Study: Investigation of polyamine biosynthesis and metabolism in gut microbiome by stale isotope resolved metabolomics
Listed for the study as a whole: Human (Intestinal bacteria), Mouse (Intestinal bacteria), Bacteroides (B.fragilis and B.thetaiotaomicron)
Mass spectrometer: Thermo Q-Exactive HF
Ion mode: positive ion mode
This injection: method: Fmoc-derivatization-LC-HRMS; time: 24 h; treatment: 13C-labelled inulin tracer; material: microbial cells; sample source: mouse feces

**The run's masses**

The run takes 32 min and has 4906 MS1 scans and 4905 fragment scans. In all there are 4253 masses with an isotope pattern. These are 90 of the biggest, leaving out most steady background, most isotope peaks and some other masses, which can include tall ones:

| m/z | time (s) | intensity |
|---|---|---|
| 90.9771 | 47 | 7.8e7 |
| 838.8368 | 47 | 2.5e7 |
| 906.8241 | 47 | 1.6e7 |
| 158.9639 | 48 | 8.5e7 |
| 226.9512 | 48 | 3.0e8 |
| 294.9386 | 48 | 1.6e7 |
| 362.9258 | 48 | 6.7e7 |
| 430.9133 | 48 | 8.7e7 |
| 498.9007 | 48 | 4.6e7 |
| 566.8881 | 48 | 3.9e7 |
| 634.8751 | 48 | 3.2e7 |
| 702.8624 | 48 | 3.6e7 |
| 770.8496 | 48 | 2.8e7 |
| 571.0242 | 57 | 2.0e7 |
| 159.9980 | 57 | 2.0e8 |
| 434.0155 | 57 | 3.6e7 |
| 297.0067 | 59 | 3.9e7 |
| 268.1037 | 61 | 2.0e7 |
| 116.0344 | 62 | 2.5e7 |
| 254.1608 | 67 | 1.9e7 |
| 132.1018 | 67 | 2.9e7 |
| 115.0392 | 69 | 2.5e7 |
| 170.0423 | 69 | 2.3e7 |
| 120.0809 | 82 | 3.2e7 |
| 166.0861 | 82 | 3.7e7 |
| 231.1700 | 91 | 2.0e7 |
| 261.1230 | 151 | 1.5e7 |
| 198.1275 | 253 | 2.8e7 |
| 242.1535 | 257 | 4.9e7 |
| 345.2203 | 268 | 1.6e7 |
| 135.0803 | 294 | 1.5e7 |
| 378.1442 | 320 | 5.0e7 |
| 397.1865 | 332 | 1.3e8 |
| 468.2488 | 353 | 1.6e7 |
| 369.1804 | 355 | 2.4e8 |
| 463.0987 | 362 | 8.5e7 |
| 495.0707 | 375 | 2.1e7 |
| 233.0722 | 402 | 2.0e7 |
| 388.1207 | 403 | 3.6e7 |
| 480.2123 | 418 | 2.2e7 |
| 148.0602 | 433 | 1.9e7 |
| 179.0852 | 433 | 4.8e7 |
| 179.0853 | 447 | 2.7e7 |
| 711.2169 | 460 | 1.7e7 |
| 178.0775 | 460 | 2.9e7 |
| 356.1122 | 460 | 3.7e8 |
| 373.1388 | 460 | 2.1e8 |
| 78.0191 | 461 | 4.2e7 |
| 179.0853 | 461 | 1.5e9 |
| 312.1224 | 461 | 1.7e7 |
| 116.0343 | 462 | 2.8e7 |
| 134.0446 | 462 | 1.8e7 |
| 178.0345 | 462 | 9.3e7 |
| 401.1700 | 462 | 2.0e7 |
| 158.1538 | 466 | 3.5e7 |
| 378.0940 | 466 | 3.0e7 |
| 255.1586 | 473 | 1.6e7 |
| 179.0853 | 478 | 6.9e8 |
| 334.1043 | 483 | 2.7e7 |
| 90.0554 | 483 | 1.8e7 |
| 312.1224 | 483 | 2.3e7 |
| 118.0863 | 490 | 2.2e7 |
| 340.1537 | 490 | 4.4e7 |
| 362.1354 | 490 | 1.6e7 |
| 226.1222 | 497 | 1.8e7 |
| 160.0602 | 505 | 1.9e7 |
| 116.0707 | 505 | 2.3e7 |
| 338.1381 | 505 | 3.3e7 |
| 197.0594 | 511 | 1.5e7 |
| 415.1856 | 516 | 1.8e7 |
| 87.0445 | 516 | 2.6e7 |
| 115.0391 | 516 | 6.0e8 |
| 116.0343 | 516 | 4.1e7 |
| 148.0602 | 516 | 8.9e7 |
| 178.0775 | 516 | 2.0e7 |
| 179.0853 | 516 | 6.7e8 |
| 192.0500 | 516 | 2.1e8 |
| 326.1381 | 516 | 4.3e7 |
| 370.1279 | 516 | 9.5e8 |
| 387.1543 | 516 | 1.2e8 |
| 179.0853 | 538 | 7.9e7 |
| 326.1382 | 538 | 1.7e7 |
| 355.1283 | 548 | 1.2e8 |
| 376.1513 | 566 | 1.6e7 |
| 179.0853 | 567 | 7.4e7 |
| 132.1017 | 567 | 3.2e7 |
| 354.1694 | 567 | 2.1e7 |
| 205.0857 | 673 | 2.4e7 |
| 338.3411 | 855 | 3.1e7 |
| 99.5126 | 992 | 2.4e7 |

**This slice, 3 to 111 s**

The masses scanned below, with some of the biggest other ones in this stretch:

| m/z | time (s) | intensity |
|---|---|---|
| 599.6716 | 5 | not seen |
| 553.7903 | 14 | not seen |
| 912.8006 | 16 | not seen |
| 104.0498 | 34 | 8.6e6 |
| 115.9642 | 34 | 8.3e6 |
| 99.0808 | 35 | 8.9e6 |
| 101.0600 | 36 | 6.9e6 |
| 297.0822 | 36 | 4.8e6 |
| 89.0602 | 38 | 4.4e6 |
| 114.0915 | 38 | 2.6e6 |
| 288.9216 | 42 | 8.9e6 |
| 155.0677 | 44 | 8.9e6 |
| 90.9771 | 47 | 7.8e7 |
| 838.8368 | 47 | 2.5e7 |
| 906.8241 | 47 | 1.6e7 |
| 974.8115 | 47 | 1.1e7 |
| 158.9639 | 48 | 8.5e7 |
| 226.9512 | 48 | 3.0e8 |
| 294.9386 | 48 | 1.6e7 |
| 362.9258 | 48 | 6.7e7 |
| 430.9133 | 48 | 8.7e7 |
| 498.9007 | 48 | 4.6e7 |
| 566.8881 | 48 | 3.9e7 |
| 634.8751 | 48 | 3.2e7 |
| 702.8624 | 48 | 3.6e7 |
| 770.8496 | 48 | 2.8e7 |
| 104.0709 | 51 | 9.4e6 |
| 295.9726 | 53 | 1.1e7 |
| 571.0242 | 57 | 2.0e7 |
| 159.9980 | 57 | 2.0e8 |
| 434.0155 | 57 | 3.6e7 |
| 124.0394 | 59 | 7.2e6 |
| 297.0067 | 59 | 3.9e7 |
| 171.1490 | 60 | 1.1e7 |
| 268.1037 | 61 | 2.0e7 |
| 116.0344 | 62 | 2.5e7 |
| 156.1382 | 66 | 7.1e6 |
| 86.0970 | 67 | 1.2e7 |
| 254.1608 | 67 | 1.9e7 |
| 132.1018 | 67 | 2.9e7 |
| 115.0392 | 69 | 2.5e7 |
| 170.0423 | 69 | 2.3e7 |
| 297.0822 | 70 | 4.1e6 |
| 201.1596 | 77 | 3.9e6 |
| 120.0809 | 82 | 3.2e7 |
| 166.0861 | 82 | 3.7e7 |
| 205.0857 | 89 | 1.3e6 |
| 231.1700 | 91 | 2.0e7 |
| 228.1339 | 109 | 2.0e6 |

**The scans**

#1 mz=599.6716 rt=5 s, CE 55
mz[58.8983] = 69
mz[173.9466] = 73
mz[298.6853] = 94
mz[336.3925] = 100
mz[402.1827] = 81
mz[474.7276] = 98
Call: Likely inorganic or metal-containing ion. (p = 0.65)

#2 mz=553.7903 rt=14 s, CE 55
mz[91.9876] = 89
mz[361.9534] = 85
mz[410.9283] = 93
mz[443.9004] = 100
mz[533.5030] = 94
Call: Likely inorganic or metal-containing ion. (p = 0.65)

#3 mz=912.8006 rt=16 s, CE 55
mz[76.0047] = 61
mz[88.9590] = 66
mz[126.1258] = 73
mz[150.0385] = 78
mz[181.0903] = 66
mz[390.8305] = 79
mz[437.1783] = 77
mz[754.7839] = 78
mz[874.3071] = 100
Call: Best ion formula, uncertain: C58H106NO6+. Much of the strong signal is not assigned to this ion.

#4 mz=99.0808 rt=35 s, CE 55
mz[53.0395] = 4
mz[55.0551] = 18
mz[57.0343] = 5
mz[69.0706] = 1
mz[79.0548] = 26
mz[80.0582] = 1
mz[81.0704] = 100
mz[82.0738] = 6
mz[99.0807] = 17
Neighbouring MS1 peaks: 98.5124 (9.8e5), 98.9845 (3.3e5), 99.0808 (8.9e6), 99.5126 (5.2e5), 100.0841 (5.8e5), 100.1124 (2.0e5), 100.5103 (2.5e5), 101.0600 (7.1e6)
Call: Mass differences fit H2O to 81.0704. Low-mass fragments fit 81.0704 C6H9+.

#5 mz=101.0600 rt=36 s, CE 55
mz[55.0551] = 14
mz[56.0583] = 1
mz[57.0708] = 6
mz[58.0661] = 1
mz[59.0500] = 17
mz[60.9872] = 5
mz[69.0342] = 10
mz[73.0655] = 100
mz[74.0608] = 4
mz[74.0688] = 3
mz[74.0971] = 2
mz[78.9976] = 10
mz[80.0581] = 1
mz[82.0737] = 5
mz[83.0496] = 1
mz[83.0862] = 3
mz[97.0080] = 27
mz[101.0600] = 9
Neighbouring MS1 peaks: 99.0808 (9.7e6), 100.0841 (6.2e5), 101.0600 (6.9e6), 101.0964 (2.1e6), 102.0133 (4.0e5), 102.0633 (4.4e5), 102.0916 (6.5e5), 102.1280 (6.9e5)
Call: Mass differences fit CO to 73.0655, CH4O to 69.0342, C2H2O to 59.0500, CH2O2 to 55.0551. Fragments: 73.0655 C4H9O+, 69.0342 C4H5O+, 59.0500 C3H7O+, 57.0708 C4H9+, 55.0551 C4H7+. Best ion formula, uncertain: C5H9O2+. (p = 0.70).
Structure candidates for C5H8O2 [M+H]+, most likely first: Acetylacetone, CC(=O)CC(C)=O, p=0.28 | not listed, p=0.72

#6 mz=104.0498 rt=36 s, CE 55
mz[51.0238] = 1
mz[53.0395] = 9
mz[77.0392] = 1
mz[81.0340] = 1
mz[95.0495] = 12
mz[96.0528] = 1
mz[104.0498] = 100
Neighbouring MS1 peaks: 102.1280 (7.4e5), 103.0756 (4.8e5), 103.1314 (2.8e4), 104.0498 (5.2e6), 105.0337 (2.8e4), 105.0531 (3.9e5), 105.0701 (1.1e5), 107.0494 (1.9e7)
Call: Mass differences fit HCN to 77.0392. Assigned product ions: 77.0392 C6H5+, 51.0238 C4H3+. The ion is C7H6N+.

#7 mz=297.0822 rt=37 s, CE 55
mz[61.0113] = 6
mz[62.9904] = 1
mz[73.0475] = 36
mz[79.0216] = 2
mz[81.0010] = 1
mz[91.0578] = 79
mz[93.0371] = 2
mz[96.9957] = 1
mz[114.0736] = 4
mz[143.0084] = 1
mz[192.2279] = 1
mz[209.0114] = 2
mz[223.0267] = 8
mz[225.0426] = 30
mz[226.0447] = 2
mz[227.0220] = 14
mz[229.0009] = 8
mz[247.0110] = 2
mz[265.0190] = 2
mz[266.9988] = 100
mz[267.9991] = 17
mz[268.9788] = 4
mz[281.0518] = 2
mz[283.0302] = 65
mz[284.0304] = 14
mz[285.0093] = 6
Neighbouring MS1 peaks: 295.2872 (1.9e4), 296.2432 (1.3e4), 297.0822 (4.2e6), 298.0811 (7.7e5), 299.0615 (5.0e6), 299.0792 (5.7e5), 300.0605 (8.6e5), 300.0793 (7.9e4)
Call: Likely siloxane background ion. (p = 0.95)

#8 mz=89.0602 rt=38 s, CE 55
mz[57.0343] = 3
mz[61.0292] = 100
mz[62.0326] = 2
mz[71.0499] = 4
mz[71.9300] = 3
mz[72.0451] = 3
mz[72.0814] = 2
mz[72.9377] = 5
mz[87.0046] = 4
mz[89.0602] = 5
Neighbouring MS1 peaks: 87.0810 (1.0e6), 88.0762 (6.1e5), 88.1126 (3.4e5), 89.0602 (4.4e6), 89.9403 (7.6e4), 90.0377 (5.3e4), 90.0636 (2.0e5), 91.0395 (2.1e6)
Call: Mass differences fit C2H4 to 61.0292. Likely formula C4H8O2 ([M+H]+, ion C4H9O2+). (p = 0.76).
Structure candidates for C4H8O2 [M+H]+, most likely first: Ethyl acetate, CCOC(C)=O, p=0.41 | 2-methoxy-3-methyloxirane, COC1OC1C, p=0.05 | 2-methyloxetan-2-ol, CC1(O)CCO1, p=0.04 | not listed, p=0.50

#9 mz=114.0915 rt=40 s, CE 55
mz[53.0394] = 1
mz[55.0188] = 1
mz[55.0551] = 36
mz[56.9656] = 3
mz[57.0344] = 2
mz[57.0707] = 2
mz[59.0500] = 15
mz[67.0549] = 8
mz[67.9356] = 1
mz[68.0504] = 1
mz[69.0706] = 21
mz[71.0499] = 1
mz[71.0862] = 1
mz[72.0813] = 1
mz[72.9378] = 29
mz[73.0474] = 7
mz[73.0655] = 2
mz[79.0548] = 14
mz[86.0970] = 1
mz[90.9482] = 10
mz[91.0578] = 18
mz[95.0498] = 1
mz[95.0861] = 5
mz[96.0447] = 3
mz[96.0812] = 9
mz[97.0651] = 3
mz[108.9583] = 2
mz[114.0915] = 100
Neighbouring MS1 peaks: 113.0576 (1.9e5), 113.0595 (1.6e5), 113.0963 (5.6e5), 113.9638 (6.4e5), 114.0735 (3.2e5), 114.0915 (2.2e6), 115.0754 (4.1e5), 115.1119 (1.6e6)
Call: Mass differences fit H2O to 96.0812, H2O + NH3 to 79.0548, CH3NO to 69.0706. Peaks explained: 96.0812 C6H10N+, 79.0548 C6H7+, 69.0706 C5H9+, 67.0549 C5H7+, 59.0500 C3H7O+, 55.0551 C4H7+. Likely formula C6H11NO ([M+H]+, ion C6H12NO+). (p = 0.84).
Structure candidates for C6H11NO [M+H]+, most likely first: Caprolactam, OC1=NCCCCC1, p=0.42 | not listed, p=0.58

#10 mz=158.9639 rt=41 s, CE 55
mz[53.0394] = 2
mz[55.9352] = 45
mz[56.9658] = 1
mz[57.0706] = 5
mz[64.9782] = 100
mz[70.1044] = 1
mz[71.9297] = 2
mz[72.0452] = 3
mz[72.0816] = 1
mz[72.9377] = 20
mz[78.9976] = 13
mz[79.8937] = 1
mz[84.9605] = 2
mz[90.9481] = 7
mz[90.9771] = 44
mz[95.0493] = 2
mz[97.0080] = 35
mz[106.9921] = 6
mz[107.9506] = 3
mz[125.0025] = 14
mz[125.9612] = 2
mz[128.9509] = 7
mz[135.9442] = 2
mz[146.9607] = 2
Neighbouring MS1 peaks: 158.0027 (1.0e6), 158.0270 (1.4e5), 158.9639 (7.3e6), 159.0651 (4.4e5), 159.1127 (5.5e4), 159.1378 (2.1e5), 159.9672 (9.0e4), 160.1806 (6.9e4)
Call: Likely salt cluster ion. (p = 0.80)

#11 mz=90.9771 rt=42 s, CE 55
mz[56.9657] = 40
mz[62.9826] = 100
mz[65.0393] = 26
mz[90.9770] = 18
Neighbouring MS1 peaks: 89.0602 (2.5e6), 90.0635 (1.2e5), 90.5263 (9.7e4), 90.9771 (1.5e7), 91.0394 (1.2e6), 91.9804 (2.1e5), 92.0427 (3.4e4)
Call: Likely salt cluster ion. (p = 0.80)

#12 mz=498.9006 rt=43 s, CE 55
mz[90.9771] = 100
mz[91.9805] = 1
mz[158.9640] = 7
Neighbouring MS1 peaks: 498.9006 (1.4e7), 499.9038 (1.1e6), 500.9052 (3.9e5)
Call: Likely salt cluster ion. This scan alone may not settle the call. (p = 0.83)

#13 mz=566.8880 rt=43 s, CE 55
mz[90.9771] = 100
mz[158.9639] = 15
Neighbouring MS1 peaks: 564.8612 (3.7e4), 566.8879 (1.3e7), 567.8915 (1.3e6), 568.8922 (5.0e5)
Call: Likely salt cluster ion. (p = 0.91)

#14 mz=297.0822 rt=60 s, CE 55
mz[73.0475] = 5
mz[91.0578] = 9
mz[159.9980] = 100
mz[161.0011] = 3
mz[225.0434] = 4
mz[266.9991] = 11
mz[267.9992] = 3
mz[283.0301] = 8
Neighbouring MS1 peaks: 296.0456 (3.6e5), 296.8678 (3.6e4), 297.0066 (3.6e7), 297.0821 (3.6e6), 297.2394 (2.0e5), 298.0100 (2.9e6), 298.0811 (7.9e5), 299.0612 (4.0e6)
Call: Likely siloxane background ion. This scan alone may not settle the call. (p = 0.93) The spectrum may be mixed.

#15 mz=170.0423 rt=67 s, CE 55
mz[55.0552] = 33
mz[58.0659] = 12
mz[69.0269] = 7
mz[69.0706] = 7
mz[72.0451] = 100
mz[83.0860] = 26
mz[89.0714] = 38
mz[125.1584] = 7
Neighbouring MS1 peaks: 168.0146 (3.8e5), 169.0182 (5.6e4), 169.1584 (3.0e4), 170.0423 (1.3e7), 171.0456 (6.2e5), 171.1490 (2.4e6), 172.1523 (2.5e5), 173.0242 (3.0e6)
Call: Likely formula C5H9NO4 ([M+Na]+, ion C5H9NNaO4+). This ion alone may not settle the call. (p = 0.92)

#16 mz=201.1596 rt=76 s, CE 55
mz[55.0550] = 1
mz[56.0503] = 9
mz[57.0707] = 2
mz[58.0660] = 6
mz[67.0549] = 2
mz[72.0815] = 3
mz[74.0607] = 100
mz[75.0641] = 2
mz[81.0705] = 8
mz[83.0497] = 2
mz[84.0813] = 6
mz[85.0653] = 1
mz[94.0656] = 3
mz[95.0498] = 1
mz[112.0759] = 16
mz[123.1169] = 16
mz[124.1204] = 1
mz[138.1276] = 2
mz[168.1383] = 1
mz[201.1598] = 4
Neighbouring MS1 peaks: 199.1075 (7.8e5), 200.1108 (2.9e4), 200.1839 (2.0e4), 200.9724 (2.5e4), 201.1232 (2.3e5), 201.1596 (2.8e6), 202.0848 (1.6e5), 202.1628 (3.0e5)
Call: Assigned ions: 123.1169 C9H15+, 74.0607 C3H8NO+. Likely formula C10H20N2O2 ([M+H]+, ion C10H21N2O2+). (p = 0.94).
Structure candidates for C10H20N2O2 [M+H]+, most likely first: N-(1-hydroxy-2,2,6,6-tetramethylpiperidin-4-yl)formamide, CC1(C)CC(NC=O)CC(C)(C)N1O, p=0.46 | CC1C(=NO)CC(C)(C)N(O)C1(C)C, p=0.07 | 1-hydroxy-4-methanimidoyl-2,2,6,6-tetramethylpiperidin-4-ol, CC1(C)CC(O)(C=N)CC(C)(C)N1O, p=0.06 | not listed, p=0.41

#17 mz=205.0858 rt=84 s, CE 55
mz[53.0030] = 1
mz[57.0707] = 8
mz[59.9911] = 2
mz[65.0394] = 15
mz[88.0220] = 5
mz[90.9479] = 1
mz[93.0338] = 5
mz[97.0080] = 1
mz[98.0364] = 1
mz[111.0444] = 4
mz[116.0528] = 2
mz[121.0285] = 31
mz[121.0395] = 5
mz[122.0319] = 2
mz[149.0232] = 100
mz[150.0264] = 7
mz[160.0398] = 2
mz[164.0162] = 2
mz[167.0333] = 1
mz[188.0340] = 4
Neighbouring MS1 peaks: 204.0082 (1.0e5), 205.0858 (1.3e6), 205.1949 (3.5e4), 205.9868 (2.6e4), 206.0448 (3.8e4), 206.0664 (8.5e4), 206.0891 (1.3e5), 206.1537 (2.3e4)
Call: Mass differences fit C4H8 to 149.0232. Fragments: 149.0232 C8H5O3+, 121.0285 C7H5O2+, 93.0338 C6H5O+, 65.0394 C5H5+, 57.0707 C4H9+. Likely Monobutyl phthalate, CCCCOC(=O)c1ccccc1C(=O)O or a close isomer (C12H14O4, [M+H-H2O]+). (p = 0.87).
Structure candidates for C12H14O4 [M+H-H2O]+, most likely first: Monobutyl phthalate, CCCCOC(=O)c1ccccc1C(=O)O, p=0.35 | not listed, p=0.65

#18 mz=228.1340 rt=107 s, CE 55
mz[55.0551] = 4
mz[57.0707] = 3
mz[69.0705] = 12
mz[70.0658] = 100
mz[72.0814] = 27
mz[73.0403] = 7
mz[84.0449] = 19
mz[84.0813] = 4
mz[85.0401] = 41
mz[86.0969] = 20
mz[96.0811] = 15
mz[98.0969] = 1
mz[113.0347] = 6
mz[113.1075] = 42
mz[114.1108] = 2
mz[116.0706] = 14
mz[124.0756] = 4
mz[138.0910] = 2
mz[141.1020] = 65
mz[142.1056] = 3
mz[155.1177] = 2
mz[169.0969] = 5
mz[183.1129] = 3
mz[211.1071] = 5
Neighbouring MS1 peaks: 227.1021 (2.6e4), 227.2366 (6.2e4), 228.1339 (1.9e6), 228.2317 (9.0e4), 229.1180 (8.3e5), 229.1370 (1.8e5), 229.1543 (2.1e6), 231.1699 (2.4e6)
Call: Fragments: 141.1020 C7H13N2O+, 113.1075 C6H13N2+, 70.0658 C4H8N+. The ion is C10H18N3O3+. (p = 0.99).
Structure candidates for C10H17N3O3 [M+H]+, most likely first: CC(C)CC1NC(=O)C(CC(N)=O)NC1=O, p=0.07 | Cordycedipeptide A, CCC(C)C1NC(=O)C(CC(N)=O)NC1=O, p=0.06 | not listed, p=0.87

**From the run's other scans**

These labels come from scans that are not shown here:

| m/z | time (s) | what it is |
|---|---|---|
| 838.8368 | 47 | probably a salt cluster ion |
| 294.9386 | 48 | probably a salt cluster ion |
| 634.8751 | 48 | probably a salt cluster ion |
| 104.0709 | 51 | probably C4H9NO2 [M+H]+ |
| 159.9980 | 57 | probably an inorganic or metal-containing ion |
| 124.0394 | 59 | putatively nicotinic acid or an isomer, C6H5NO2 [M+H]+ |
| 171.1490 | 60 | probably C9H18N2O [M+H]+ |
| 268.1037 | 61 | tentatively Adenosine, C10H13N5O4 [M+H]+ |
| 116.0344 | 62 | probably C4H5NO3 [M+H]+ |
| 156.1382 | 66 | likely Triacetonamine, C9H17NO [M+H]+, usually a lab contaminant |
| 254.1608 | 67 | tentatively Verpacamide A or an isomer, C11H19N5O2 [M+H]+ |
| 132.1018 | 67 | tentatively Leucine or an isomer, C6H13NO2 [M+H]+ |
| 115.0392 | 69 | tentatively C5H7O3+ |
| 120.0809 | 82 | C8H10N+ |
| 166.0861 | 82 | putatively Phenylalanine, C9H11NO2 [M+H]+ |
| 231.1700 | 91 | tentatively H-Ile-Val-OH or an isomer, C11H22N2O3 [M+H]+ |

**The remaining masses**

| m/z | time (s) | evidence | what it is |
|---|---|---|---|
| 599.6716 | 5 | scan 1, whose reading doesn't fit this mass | no label |
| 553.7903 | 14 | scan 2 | probably an inorganic or metal-containing ion (not in the survey scan, so doubtful) |
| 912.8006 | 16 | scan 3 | tentatively C58H106NO6+ (the spectrum may be mixed) (not in the survey scan, so doubtful) |
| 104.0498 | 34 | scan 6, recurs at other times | probably C7H6N+ (perhaps background, or a peak's tail) |
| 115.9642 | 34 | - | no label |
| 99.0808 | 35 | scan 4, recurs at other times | no label (perhaps background, or a peak's tail) |
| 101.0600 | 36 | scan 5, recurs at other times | tentatively C5H9O2+ (perhaps background, or a peak's tail) |
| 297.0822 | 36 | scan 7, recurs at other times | probably a siloxane background ion (perhaps background, or a peak's tail) |
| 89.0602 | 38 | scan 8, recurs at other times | probably C4H8O2 [M+H]+ (perhaps background, or a peak's tail) |
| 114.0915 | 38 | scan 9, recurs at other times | probably C6H11NO [M+H]+ (perhaps background, or a peak's tail) |
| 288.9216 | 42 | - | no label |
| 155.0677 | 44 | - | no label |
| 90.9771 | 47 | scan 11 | probably a salt cluster ion |
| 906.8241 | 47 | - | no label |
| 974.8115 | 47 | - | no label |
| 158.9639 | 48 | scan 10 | probably a salt cluster ion |
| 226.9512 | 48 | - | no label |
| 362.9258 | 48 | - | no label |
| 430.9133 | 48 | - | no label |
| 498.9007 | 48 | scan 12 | probably a salt cluster ion |
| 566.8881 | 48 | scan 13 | probably a salt cluster ion |
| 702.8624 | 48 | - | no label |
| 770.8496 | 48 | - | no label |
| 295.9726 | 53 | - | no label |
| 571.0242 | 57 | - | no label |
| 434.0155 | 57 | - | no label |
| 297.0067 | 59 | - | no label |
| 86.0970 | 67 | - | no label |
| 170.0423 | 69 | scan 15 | probably C5H9NO4 [M+Na]+ |
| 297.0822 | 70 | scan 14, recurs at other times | probably a siloxane background ion (perhaps background, or a peak's tail) |
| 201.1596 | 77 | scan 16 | probably C10H20N2O2 [M+H]+ |
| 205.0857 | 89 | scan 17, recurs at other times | likely Monobutyl phthalate or an isomer, C12H14O4 [M+H-H2O]+, usually a lab contaminant (perhaps background, or a peak's tail) |
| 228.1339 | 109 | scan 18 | C10H18N3O3+ |